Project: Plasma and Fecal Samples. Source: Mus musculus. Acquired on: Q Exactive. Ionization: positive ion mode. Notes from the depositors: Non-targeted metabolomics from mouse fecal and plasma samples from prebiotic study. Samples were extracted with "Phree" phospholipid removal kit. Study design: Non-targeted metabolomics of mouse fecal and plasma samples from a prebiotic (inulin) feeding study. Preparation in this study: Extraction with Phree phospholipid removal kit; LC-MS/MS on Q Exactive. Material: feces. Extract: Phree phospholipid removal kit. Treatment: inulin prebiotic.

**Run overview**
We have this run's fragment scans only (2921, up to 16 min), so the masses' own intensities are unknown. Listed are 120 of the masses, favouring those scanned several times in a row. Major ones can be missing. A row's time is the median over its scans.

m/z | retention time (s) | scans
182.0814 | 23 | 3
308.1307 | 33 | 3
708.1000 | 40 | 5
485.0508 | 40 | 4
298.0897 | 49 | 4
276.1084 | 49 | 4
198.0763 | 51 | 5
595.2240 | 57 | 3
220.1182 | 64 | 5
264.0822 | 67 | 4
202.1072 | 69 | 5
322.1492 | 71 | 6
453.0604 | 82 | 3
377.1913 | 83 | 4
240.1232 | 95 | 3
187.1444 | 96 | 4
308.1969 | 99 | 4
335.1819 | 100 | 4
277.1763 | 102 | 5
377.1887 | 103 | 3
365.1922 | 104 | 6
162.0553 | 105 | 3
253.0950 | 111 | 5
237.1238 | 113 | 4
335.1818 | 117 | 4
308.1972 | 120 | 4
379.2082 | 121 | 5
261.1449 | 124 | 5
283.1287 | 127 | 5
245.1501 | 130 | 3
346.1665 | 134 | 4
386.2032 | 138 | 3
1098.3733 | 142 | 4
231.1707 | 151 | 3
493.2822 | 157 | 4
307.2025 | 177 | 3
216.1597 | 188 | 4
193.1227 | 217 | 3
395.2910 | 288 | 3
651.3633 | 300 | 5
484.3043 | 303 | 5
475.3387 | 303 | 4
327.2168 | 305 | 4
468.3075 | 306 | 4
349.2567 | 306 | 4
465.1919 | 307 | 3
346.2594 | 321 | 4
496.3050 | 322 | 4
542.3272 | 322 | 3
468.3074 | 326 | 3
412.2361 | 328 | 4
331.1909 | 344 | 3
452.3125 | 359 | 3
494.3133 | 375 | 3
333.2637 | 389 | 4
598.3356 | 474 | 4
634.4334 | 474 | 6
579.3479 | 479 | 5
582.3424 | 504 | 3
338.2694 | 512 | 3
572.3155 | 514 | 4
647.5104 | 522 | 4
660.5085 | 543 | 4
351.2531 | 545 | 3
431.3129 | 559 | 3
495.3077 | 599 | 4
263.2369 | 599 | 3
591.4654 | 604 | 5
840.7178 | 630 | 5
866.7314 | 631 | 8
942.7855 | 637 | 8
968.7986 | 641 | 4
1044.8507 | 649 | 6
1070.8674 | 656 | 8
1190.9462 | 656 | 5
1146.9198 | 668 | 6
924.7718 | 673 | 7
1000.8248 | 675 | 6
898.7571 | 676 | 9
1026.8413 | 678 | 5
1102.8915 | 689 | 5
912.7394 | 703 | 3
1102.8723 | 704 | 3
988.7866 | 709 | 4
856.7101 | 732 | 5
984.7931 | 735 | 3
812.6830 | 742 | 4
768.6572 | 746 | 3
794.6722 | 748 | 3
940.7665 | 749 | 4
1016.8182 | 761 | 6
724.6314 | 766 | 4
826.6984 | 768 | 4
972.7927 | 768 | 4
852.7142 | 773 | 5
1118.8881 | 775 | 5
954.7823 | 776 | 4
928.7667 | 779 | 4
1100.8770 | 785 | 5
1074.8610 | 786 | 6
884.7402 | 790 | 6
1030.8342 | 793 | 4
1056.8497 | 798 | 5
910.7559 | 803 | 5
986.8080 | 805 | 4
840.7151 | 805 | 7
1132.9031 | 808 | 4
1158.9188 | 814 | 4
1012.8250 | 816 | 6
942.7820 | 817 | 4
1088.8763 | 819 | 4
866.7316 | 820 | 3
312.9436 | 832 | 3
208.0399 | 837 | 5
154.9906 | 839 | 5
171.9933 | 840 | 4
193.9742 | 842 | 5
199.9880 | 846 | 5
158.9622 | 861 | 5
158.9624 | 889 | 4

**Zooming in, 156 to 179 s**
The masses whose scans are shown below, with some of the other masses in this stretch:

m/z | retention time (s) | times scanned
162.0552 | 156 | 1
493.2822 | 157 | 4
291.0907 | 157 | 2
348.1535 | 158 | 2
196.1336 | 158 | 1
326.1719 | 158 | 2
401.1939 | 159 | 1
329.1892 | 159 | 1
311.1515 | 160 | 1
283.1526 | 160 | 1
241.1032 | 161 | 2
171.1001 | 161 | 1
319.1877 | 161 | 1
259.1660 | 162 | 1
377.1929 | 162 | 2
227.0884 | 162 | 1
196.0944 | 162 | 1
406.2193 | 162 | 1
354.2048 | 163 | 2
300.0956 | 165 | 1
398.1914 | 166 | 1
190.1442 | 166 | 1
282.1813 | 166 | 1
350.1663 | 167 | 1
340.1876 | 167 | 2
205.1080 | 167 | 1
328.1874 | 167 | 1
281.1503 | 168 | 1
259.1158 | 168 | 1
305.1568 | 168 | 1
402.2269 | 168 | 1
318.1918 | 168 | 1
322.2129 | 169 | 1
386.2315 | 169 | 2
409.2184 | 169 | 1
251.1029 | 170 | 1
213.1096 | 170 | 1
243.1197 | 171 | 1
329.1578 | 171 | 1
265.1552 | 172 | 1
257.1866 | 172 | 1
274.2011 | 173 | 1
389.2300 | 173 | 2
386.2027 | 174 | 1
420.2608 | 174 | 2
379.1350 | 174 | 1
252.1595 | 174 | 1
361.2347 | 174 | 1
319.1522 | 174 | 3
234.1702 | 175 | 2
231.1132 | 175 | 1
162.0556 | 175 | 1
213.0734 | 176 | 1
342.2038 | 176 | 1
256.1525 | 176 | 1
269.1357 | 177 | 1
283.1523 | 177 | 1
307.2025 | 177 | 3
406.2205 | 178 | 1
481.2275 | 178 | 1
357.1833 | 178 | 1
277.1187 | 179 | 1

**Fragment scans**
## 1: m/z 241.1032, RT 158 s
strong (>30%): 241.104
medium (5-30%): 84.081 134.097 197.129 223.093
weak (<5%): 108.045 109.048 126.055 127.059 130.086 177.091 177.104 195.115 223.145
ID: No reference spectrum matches. Formula: undetermined. Mass differences fit H2O to 223.093.

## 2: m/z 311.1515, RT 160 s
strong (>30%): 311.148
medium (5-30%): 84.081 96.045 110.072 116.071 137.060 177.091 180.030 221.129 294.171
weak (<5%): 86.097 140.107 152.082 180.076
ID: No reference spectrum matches. Formula: undetermined. Small ions: 152.082 C7H10N3O+, 140.107 C8H14NO+, 116.071 C5H10NO2+, 96.045 C5H6NO+, 86.097 C5H12N+, 84.081 C5H10N+. Commonly read as 86.097 (leucine or isoleucine immonium), 84.081 (lysine or pipecolate immonium), though other structures fit.

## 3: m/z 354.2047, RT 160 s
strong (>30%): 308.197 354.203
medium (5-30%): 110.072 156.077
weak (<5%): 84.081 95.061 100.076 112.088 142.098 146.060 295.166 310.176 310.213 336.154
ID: Likely formula C17H27N3O5 ([M+H]+, ion C17H28N3O5+).
Annotated peaks: 84.081 = C5H10N+ | 95.061 = C5H7N2+ | 100.076 = C5H10NO+ | 110.072 = C5H8N3+ | 112.088 = C5H10N3+ | 142.098 = C6H12N3O+ | 146.060 = C9H8NO+ | 156.077 = C6H10N3O2+ (C11H18O3 lost) | 295.166 = C15H23N2O4+ (C2H5NO lost) | 308.197 = C16H26N3O3+ (CH2O2 lost) | 310.176 = C15H24N3O4+ (C2H4O lost) | 310.213 = C16H28N3O3+ (CO2 lost) | 354.203 = precursor
Candidates for C17H27N3O5 [M+H]+, with the chance of each: O=C(O)CCCCCCCCCC(=O)NC(Cc1cnc[nH]1)C(=O)O (in silico) 0.19 | not listed 0.81

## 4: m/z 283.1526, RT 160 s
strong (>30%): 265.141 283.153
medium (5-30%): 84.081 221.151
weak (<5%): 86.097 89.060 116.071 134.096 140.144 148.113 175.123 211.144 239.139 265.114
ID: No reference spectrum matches. Formula: undetermined. Mass differences fit H2O to 265.141. Small ions: 148.113 C10H14N+, 140.144 C9H18N+, 134.096 C9H12N+, 116.071 C5H10NO2+, 89.060 C4H9O2+, 86.097 C5H12N+, 84.081 C5H10N+. Commonly read as 84.081 (lysine or pipecolate immonium), though other structures fit.

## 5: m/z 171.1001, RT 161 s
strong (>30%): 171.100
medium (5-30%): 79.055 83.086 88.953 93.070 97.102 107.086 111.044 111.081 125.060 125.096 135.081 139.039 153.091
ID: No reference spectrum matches. Formula: undetermined. Small ions: 125.096 C8H13O+, 125.060 C7H9O2+, 111.081 C7H11O+, 111.044 C6H7O2+, 107.086 C8H11+.

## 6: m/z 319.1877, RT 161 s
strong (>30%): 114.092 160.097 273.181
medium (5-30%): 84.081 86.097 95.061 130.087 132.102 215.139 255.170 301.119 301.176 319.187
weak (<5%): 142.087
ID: Best ion formula, uncertain: C14H27N2O6+.
Annotated peaks: 84.081 = C5H10N+ | 86.097 = C5H12N+ | 95.061 = C5H7N2+ | 114.092 = C6H12NO+ | 130.087 = C6H12NO2+ (C8H15NO4 lost) | 132.102 = C6H14NO2+ (C8H13NO4 lost) | 142.087 = C7H12NO2+ (C7H15NO4 lost) | 160.097 = C7H14NO3+ (C7H13NO3 lost) | 215.139 = C10H19N2O3+ (C4H8O3 lost) | 255.170 = C13H23N2O3+ (CH2O2 + H2O lost) | 273.181 = C13H25N2O4+ (CH2O2 lost) | 301.176 = C14H25N2O5+ (H2O lost) | 319.187 = precursor

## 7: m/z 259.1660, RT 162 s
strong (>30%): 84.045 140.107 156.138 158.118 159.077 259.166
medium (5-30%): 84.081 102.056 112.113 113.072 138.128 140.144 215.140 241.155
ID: Ion formula C12H23N2O4+; adduct and structure open. Likely class: Carboxylic acids and derivatives.
Annotated peaks: 84.045 = C4H6NO+ (C8H17NO3 lost) | 84.081 = C5H10N+ (C7H13NO4 lost) | 102.056 = C4H8NO2+ (C8H15NO2 lost) | 112.113 = C7H14N+ (C5H9NO4 lost) | 113.072 = C5H9N2O+ (C7H14O3 lost) | 138.128 = C9H16N+ (C3H7NO4 lost) | 140.107 = C8H14NO+ (C4H9NO3 lost) | 140.144 = C9H18N+ (C3H5NO4 lost) | 156.138 = C9H18NO+ (C3H5NO3 lost) | 158.118 = C8H16NO2+ (C4H7NO2 lost) | 159.077 = C6H11N2O3+ (C6H12O lost) | 215.140 = C10H19N2O3+ (C2H4O lost) | 241.155 = C12H21N2O3+ (H2O lost) | 259.166 = precursor

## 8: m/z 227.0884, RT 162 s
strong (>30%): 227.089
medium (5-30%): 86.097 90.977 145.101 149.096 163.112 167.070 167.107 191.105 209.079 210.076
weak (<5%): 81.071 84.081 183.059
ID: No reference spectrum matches. Formula: undetermined. Mass differences fit H2O to 209.079. Small ions: 81.071 C6H9+.

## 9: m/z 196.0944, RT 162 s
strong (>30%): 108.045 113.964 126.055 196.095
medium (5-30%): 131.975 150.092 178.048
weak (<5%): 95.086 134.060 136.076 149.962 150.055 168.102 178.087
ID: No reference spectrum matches. Formula: undetermined. Small ions: 126.055 C6H8NO2+.

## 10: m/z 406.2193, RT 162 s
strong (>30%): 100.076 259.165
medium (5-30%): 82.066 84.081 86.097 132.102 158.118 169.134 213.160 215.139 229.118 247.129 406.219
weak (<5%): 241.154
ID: Likely formula C17H31N3O8 ([M+H]+, ion C17H32N3O8+).
Annotated peaks: 82.066 = C5H8N+ | 84.081 = C5H10N+ | 86.097 = C5H12N+ | 100.076 = C5H10NO+ | 132.102 = C6H14NO2+ | 158.118 = C8H16NO2+ | 169.134 = C9H17N2O+ | 213.160 = C11H21N2O2+ (C6H11NO6 lost) | 215.139 = C10H19N2O3+ (C7H13NO5 lost) | 229.118 = C10H17N2O4+ (C7H15NO4 lost) | 241.154 = C12H21N2O3+ (C5H11NO5 lost) | 247.129 = C10H19N2O5+ (C7H13NO3 lost) | 259.165 = C12H23N2O4+ (C5H9NO4 lost) | 406.219 = precursor

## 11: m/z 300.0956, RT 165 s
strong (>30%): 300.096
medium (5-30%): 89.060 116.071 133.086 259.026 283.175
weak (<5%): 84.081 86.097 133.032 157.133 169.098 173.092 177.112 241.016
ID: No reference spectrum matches. Formula: undetermined. Small ions: 173.092 C7H13N2O3+, 169.098 C8H13N2O2+, 133.086 C6H13O3+, 116.071 C5H10NO2+, 89.060 C4H9O2+, 86.097 C5H12N+, 84.081 C5H10N+. Commonly read as 133.086 (polyethylene glycol unit), 89.060 (polyethylene glycol unit), though other structures fit.

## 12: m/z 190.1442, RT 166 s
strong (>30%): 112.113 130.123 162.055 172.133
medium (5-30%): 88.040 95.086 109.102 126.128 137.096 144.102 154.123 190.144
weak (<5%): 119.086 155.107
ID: Likely formula C9H19NO3 ([M+H]+, ion C9H20NO3+).
Annotated peaks: 88.040 = C3H6NO2+ (C6H14O lost) | 95.086 = C7H11+ | 109.102 = C8H13+ | 112.113 = C7H14N+ (C2H6O3 lost) | 119.086 = C9H11+ | 126.128 = C8H16N+ (CH2O2 + H2O lost) | 130.123 = C7H16NO+ (C2H4O2 lost) | 137.096 = C9H13O+ (2 H2O + NH3 lost) | 144.102 = C7H14NO2+ (C2H6O lost) | 154.123 = C9H16NO+ (2 H2O lost) | 155.107 = C9H15O2+ (H2O + NH3 lost) | 172.133 = C9H18NO2+ (H2O lost) | 190.144 = precursor
Candidates for C9H19NO3 [M+H]+, with the chance of each: CCCCCC(O)C(N)CC(=O)O (in silico) 0.12 | CCCCC(O)CC(N)CC(=O)O (in silico) 0.05 | not listed 0.83

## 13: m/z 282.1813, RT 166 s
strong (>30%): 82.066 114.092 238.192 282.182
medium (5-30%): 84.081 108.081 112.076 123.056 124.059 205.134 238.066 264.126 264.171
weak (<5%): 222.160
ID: Ion C14H24N3O3+; neutral C14H23N3O3, RDBE 5; structure open.
Annotated peaks: 82.066 = C5H8N+ | 84.081 = C5H10N+ (C9H14N2O3 lost) | 108.081 = C7H10N+ (C7H14N2O3 lost) | 112.076 = C6H10NO+ (C8H14N2O2 lost) | 114.092 = C6H12NO+ (C8H12N2O2 lost) | 123.056 = C6H7N2O+ (C8H17NO2 lost) | 205.134 = C12H17N2O+ (C2H7NO2 lost) | 222.160 = C12H20N3O+ (C2H4O2 lost) | 238.192 = C13H24N3O+ (CO2 lost) | 264.171 = C14H22N3O2+ (H2O lost) | 282.182 = precursor

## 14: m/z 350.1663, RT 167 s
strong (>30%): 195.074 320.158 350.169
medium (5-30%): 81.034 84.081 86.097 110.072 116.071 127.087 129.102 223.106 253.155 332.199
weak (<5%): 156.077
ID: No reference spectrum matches. Formula: undetermined. Small ions: 156.077 C6H10N3O2+, 129.102 C6H13N2O+, 127.087 C6H11N2O+, 116.071 C5H10NO2+, 86.097 C5H12N+, 84.081 C5H10N+, 81.034 C5H5O+.

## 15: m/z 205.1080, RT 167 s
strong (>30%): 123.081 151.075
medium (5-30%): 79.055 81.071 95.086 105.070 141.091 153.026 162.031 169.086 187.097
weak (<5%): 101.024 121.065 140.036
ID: Likely formula C9H16O5 ([M+H]+, ion C9H17O5+).
Annotated peaks: 79.055 = C6H7+ | 81.071 = C6H9+ (C3H8O5 lost) | 95.086 = C7H11+ (C2H6O5 lost) | 105.070 = C8H9+ | 123.081 = C8H11O+ | 141.091 = C8H13O2+ (CH2O2 + H2O lost) | 151.075 = C9H11O2+ (3 H2O lost) | 169.086 = C9H13O3+ (2 H2O lost) | 187.097 = C9H15O4+ (H2O lost)
Candidates for C9H16O5 [M+H]+, with the chance of each: 4-hydroxynonanedioic acid, O=C(O)CCCCC(O)CCC(=O)O 0.15 | 3-hydroxynonanedioic acid, O=C(O)CCCCCC(O)CC(=O)O (in silico) 0.08 | 2-hydroxynonanedioic acid, O=C(O)CCCCCCC(O)C(=O)O 0.07 | not listed 0.70

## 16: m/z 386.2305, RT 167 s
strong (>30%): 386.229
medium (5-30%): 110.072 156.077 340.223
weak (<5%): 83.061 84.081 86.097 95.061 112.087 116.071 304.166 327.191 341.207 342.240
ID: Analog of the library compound (CCCCCC(C)NC(Cc1cnc[nH]1)C(=O)O); mass difference +132.0423, +C5H8O4. (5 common, 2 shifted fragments) Ion C18H32N3O6+, neutral C18H31N3O6. The formula is firmer than the structure.
Annotated peaks: 83.061 = C4H7N2+ | 95.061 = C5H7N2+ | 110.072 = C5H8N3+ | 112.087 = C5H10N3+ | 156.077 = C6H10N3O2+ | 340.223 = C17H30N3O4+ (CH2O2 lost) | 342.240 = C17H32N3O4+ (CO2 lost) | 386.229 = precursor

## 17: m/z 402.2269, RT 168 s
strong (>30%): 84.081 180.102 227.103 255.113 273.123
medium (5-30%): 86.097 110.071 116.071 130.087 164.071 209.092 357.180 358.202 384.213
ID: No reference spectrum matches. Formula: undetermined. Small ions: 130.087 C6H12NO2+, 116.071 C5H10NO2+, 110.071 C5H8N3+, 86.097 C5H12N+, 84.081 C5H10N+. Commonly read as 86.097 (leucine or isoleucine immonium), 84.081 (lysine or pipecolate immonium), though other structures fit.

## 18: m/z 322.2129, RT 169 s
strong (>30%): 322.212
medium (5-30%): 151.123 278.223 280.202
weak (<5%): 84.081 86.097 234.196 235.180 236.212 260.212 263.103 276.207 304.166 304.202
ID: Best ion formula, uncertain: C17H28N3O3+.
Annotated peaks: 84.081 = C5H10N+ | 86.097 = C5H12N+ | 151.123 = C9H15N2+ (C8H13NO3 lost) | 234.196 = C14H24N3+ (C3H4O3 lost) | 235.180 = C14H23N2O+ (C3H5NO2 lost) | 236.212 = C14H26N3+ (C3H2O3 lost) | 260.212 = C16H26N3+ (CH2O3 lost) | 276.207 = C16H26N3O+ (CH2O2 lost) | 278.223 = C16H28N3O+ (CO2 lost) | 280.202 = C15H26N3O2+ (C2H2O lost) | 304.202 = C17H26N3O2+ (H2O lost) | 322.212 = precursor
Candidates for C17H27N3O3 [M+H]+, with the chance of each: CC(=O)NC(CCCCNCCCCc1cccnc1)C(=O)O (in silico) 0.16 | not listed 0.84

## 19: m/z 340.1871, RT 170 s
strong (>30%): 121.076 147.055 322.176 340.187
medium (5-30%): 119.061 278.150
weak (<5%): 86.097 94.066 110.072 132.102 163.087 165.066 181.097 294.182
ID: Likely formula C16H25N3O5 ([M+H]+, ion C16H26N3O5+).
Annotated peaks: 119.061 = C7H7N2+ | 121.076 = C7H9N2+ | 132.102 = C6H14NO2+ | 147.055 = C8H7N2O+ (C8H19NO4 lost) | 278.150 = C14H20N3O3+ (C2H6O2 lost) | 322.176 = C16H24N3O4+ (H2O lost) | 340.187 = precursor

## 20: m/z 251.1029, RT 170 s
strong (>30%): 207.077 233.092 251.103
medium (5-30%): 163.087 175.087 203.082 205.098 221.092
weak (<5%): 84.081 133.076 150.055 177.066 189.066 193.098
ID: Ion formula C12H15N2O4+; adduct and structure open.
Annotated peaks: 133.076 = C8H9N2+ (C4H6O4 lost) | 150.055 = C8H8NO2+ (C4H7NO2 lost) | 163.087 = C9H11N2O+ (C3H4O3 lost) | 175.087 = C10H11N2O+ (C2H4O3 lost) | 177.066 = C9H9N2O2+ (C3H6O2 lost) | 189.066 = C10H9N2O2+ (C2H6O2 lost) | 203.082 = C11H11N2O2+ (CH4O2 lost) | 205.098 = C11H13N2O2+ (CH2O2 lost) | 207.077 = C10H11N2O3+ (C2H4O lost) | 221.092 = C11H13N2O3+ (CH2O lost) | 233.092 = C12H13N2O3+ (H2O lost) | 251.103 = precursor

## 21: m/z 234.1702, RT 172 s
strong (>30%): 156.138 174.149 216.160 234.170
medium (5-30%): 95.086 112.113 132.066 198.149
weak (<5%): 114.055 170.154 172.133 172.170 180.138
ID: Likely formula C11H23NO4 ([M+H]+, ion C11H24NO4+).
Annotated peaks: 95.086 = C7H11+ | 112.113 = C7H14N+ (C4H10O4 lost) | 132.066 = C5H10NO3+ (C6H14O lost) | 156.138 = C9H18NO+ (C2H6O3 lost) | 172.170 = C10H22NO+ (CH2O3 lost) | 174.149 = C9H20NO2+ (C2H4O2 lost) | 198.149 = C11H20NO2+ (2 H2O lost) | 216.160 = C11H22NO3+ (H2O lost) | 234.170 = precursor
Candidates for C11H23NO4 [M+H]+, with the chance of each: CCCCCC(O)C(CC(=O)O)NCCO (in silico) 0.10 | not listed 0.90

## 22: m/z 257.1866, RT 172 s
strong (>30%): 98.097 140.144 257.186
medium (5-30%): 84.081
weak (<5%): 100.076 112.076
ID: Likely formula C13H24N2O3 ([M+H]+, ion C13H25N2O3+).
Annotated peaks: 84.081 = C5H10N+ (C8H15NO3 lost) | 98.097 = C6H12N+ (C7H13NO3 lost) | 140.144 = C9H18N+ (C4H7NO3 lost) | 257.186 = precursor

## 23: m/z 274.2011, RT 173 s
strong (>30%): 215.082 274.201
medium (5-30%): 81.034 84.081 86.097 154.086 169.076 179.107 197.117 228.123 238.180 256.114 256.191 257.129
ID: Best ion formula, uncertain: C14H28NO4+.
Annotated peaks: 81.034 = C5H5O+ | 84.081 = C5H10N+ (C9H18O4 lost) | 86.097 = C5H12N+ (C9H16O4 lost) | 179.107 = C11H15O2+ | 197.117 = C11H17O3+ | 238.180 = C14H24NO2+ (2 H2O lost) | 256.191 = C14H26NO3+ (H2O lost) | 274.201 = precursor

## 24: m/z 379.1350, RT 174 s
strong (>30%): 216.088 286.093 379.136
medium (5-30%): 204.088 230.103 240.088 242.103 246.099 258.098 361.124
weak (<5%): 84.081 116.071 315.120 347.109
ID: Likely formula C15H18N6O6 ([M+H]+, ion C15H19N6O6+).
Annotated peaks: 84.081 = C5H10N+ | 286.093 = C13H12N5O3+ (C2H7NO3 lost) | 315.120 = C14H15N6O3+ (CH2O2 + H2O lost) | 347.109 = C14H15N6O5+ (CH4O lost) | 379.136 = precursor
Candidates for C15H18N6O6 [M+H]+, with the chance of each: COC(=O)NC(C(=O)O)C(O)Cc1c(C)nc2n(C)c3nc[nH]c3c(=O)n12 (in silico) 0.22 | not listed 0.78

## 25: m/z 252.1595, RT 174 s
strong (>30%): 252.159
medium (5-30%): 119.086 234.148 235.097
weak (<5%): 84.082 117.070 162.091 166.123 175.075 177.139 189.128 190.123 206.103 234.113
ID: Ion formula C14H22NO3+; adduct and structure open.
Annotated peaks: 84.082 = C5H10N+ (C9H12O3 lost) | 117.070 = C9H9+ (C5H13NO3 lost) | 119.086 = C9H11+ (C5H11NO3 lost) | 162.091 = C10H12NO+ (C4H10O2 lost) | 166.123 = C10H16NO+ (C4H6O2 lost) | 175.075 = C11H11O2+ | 189.128 = C13H17O+ (CH5NO2 lost) | 190.123 = C12H16NO+ (C2H6O2 lost) | 234.148 = C14H20NO2+ (H2O lost) | 252.159 = precursor

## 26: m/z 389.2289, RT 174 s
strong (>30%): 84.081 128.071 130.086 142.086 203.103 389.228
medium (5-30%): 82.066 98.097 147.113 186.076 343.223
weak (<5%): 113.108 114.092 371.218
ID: Likely formula C18H32N2O7 ([M+H]+, ion C18H33N2O7+). Likely class: Carboxylic acids and derivatives.
Annotated peaks: 82.066 = C5H8N+ | 84.081 = C5H10N+ | 98.097 = C6H12N+ | 128.071 = C6H10NO2+ | 130.086 = C6H12NO2+ | 142.086 = C7H12NO2+ | 147.113 = C6H15N2O2+ | 186.076 = C8H12NO4+ | 203.103 = C8H15N2O4+ (C10H18O3 lost) | 343.223 = C17H31N2O5+ (CH2O2 lost) | 371.218 = C18H31N2O6+ (H2O lost) | 389.228 = precursor

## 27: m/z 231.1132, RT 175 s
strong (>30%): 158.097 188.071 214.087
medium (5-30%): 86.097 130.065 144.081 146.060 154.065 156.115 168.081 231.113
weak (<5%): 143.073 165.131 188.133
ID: Putatively Tetrahydroharman-3-carboxylic acid (C13H14N2O2, [M+H]+): CC1NC(C(=O)O)Cc2c1[nH]c1ccccc21.
Annotated peaks: 130.065 = C9H8N+ indolylmethyl (quinolinium) | 144.081 = C10H10N+ (C3H5NO2 lost) | 146.060 = C9H8NO+ (C4H7NO lost) | 154.065 = C11H8N+ (C2H7NO2 lost) | 158.097 = C11H12N+ (C2H3NO2 lost) | 168.081 = C12H10N+ (CH5NO2 lost) | 188.071 = C11H10NO2+ (C2H5N lost) | 214.087 = C13H12NO2+ (NH3 lost) | 231.113 = precursor

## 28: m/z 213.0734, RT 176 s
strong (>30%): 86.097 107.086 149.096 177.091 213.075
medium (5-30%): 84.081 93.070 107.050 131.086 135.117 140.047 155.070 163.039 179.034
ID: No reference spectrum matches. Formula: undetermined.

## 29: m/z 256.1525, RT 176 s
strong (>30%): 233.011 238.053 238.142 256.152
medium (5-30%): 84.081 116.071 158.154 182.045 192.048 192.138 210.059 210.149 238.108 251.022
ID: Appears at about the same time as scan 21, and the two masses fit one molecule, C11H23NO4, as [M+H]+ there and [M+Na]+ here. So this ion is probably C11H23NNaO4+.

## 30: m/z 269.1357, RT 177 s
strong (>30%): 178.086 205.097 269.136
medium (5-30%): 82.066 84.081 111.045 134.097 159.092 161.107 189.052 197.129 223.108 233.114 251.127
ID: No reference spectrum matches. Formula: undetermined. Mass differences fit 2 H2O to 233.114. Small ions: 161.107 C10H13N2+, 159.092 C10H11N2+, 134.097 C9H12N+. Commonly read as 159.092 (tryptophan immonium), though other structures fit.

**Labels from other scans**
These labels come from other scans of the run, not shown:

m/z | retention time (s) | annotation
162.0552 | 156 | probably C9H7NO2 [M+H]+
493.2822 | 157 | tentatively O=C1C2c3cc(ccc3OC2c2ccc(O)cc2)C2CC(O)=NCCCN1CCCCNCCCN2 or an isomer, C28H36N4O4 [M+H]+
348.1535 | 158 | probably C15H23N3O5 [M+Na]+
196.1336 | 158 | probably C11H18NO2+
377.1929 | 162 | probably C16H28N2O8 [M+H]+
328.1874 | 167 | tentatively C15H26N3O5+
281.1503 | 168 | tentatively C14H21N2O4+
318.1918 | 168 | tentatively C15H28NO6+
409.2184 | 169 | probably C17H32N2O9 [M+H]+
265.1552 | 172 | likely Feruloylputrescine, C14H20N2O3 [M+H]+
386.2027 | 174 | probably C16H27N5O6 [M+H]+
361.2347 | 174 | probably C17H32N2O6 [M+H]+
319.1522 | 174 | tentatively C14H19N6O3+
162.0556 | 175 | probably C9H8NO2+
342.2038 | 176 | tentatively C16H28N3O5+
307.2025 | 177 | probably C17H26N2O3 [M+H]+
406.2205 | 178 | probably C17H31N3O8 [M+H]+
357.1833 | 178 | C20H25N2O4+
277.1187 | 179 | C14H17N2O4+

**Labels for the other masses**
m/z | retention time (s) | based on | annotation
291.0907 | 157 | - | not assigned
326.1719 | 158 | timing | probably [M+H]+ of the molecule that gives 348.1535 (C15H23N3O5)
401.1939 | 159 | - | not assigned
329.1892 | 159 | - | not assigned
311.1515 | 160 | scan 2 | not assigned
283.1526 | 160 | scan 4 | not assigned
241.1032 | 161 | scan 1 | not assigned
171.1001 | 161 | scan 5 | not assigned
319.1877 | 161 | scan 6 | tentatively C14H27N2O6+
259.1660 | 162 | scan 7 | C12H23N2O4+
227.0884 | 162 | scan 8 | not assigned
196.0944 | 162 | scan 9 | not assigned
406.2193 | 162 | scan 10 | probably C17H31N3O8 [M+H]+
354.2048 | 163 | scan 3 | probably C17H27N3O5 [M+H]+
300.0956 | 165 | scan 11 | not assigned
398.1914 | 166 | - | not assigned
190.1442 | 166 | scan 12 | probably C9H19NO3 [M+H]+
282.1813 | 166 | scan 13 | C14H24N3O3+
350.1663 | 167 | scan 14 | not assigned
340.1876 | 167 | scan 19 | probably C16H25N3O5 [M+H]+
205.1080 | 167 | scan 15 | probably C9H16O5 [M+H]+
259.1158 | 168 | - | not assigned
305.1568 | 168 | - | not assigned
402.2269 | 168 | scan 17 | not assigned
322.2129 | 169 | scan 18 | tentatively C17H28N3O3+
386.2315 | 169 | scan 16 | C18H32N3O6+
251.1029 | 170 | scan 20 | C12H15N2O4+
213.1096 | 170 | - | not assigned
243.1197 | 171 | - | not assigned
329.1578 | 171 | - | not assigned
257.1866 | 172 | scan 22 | probably C13H24N2O3 [M+H]+
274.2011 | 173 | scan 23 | tentatively C14H28NO4+
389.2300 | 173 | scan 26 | probably C18H32N2O7 [M+H]+
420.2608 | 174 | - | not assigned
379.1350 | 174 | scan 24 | probably C15H18N6O6 [M+H]+
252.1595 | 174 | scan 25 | C14H22NO3+
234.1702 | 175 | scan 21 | probably C11H23NO4 [M+H]+
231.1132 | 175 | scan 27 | putatively Tetrahydroharman-3-carboxylic acid, C13H14N2O2 [M+H]+
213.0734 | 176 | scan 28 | not assigned
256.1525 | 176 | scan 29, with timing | probably [M+Na]+ of the molecule that gives 234.1702 (C11H23NO4)
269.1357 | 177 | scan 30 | not assigned
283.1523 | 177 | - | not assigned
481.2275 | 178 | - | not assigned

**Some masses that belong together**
- At 158 s, 2 masses probably come from one molecule, C15H23N3O5: 348.1535 [M+Na]+ and 326.1719 [M+H]+.
- At 175 s, 2 masses probably come from one molecule, C11H23NO4: 234.1702 [M+H]+ and 256.1525 [M+Na]+.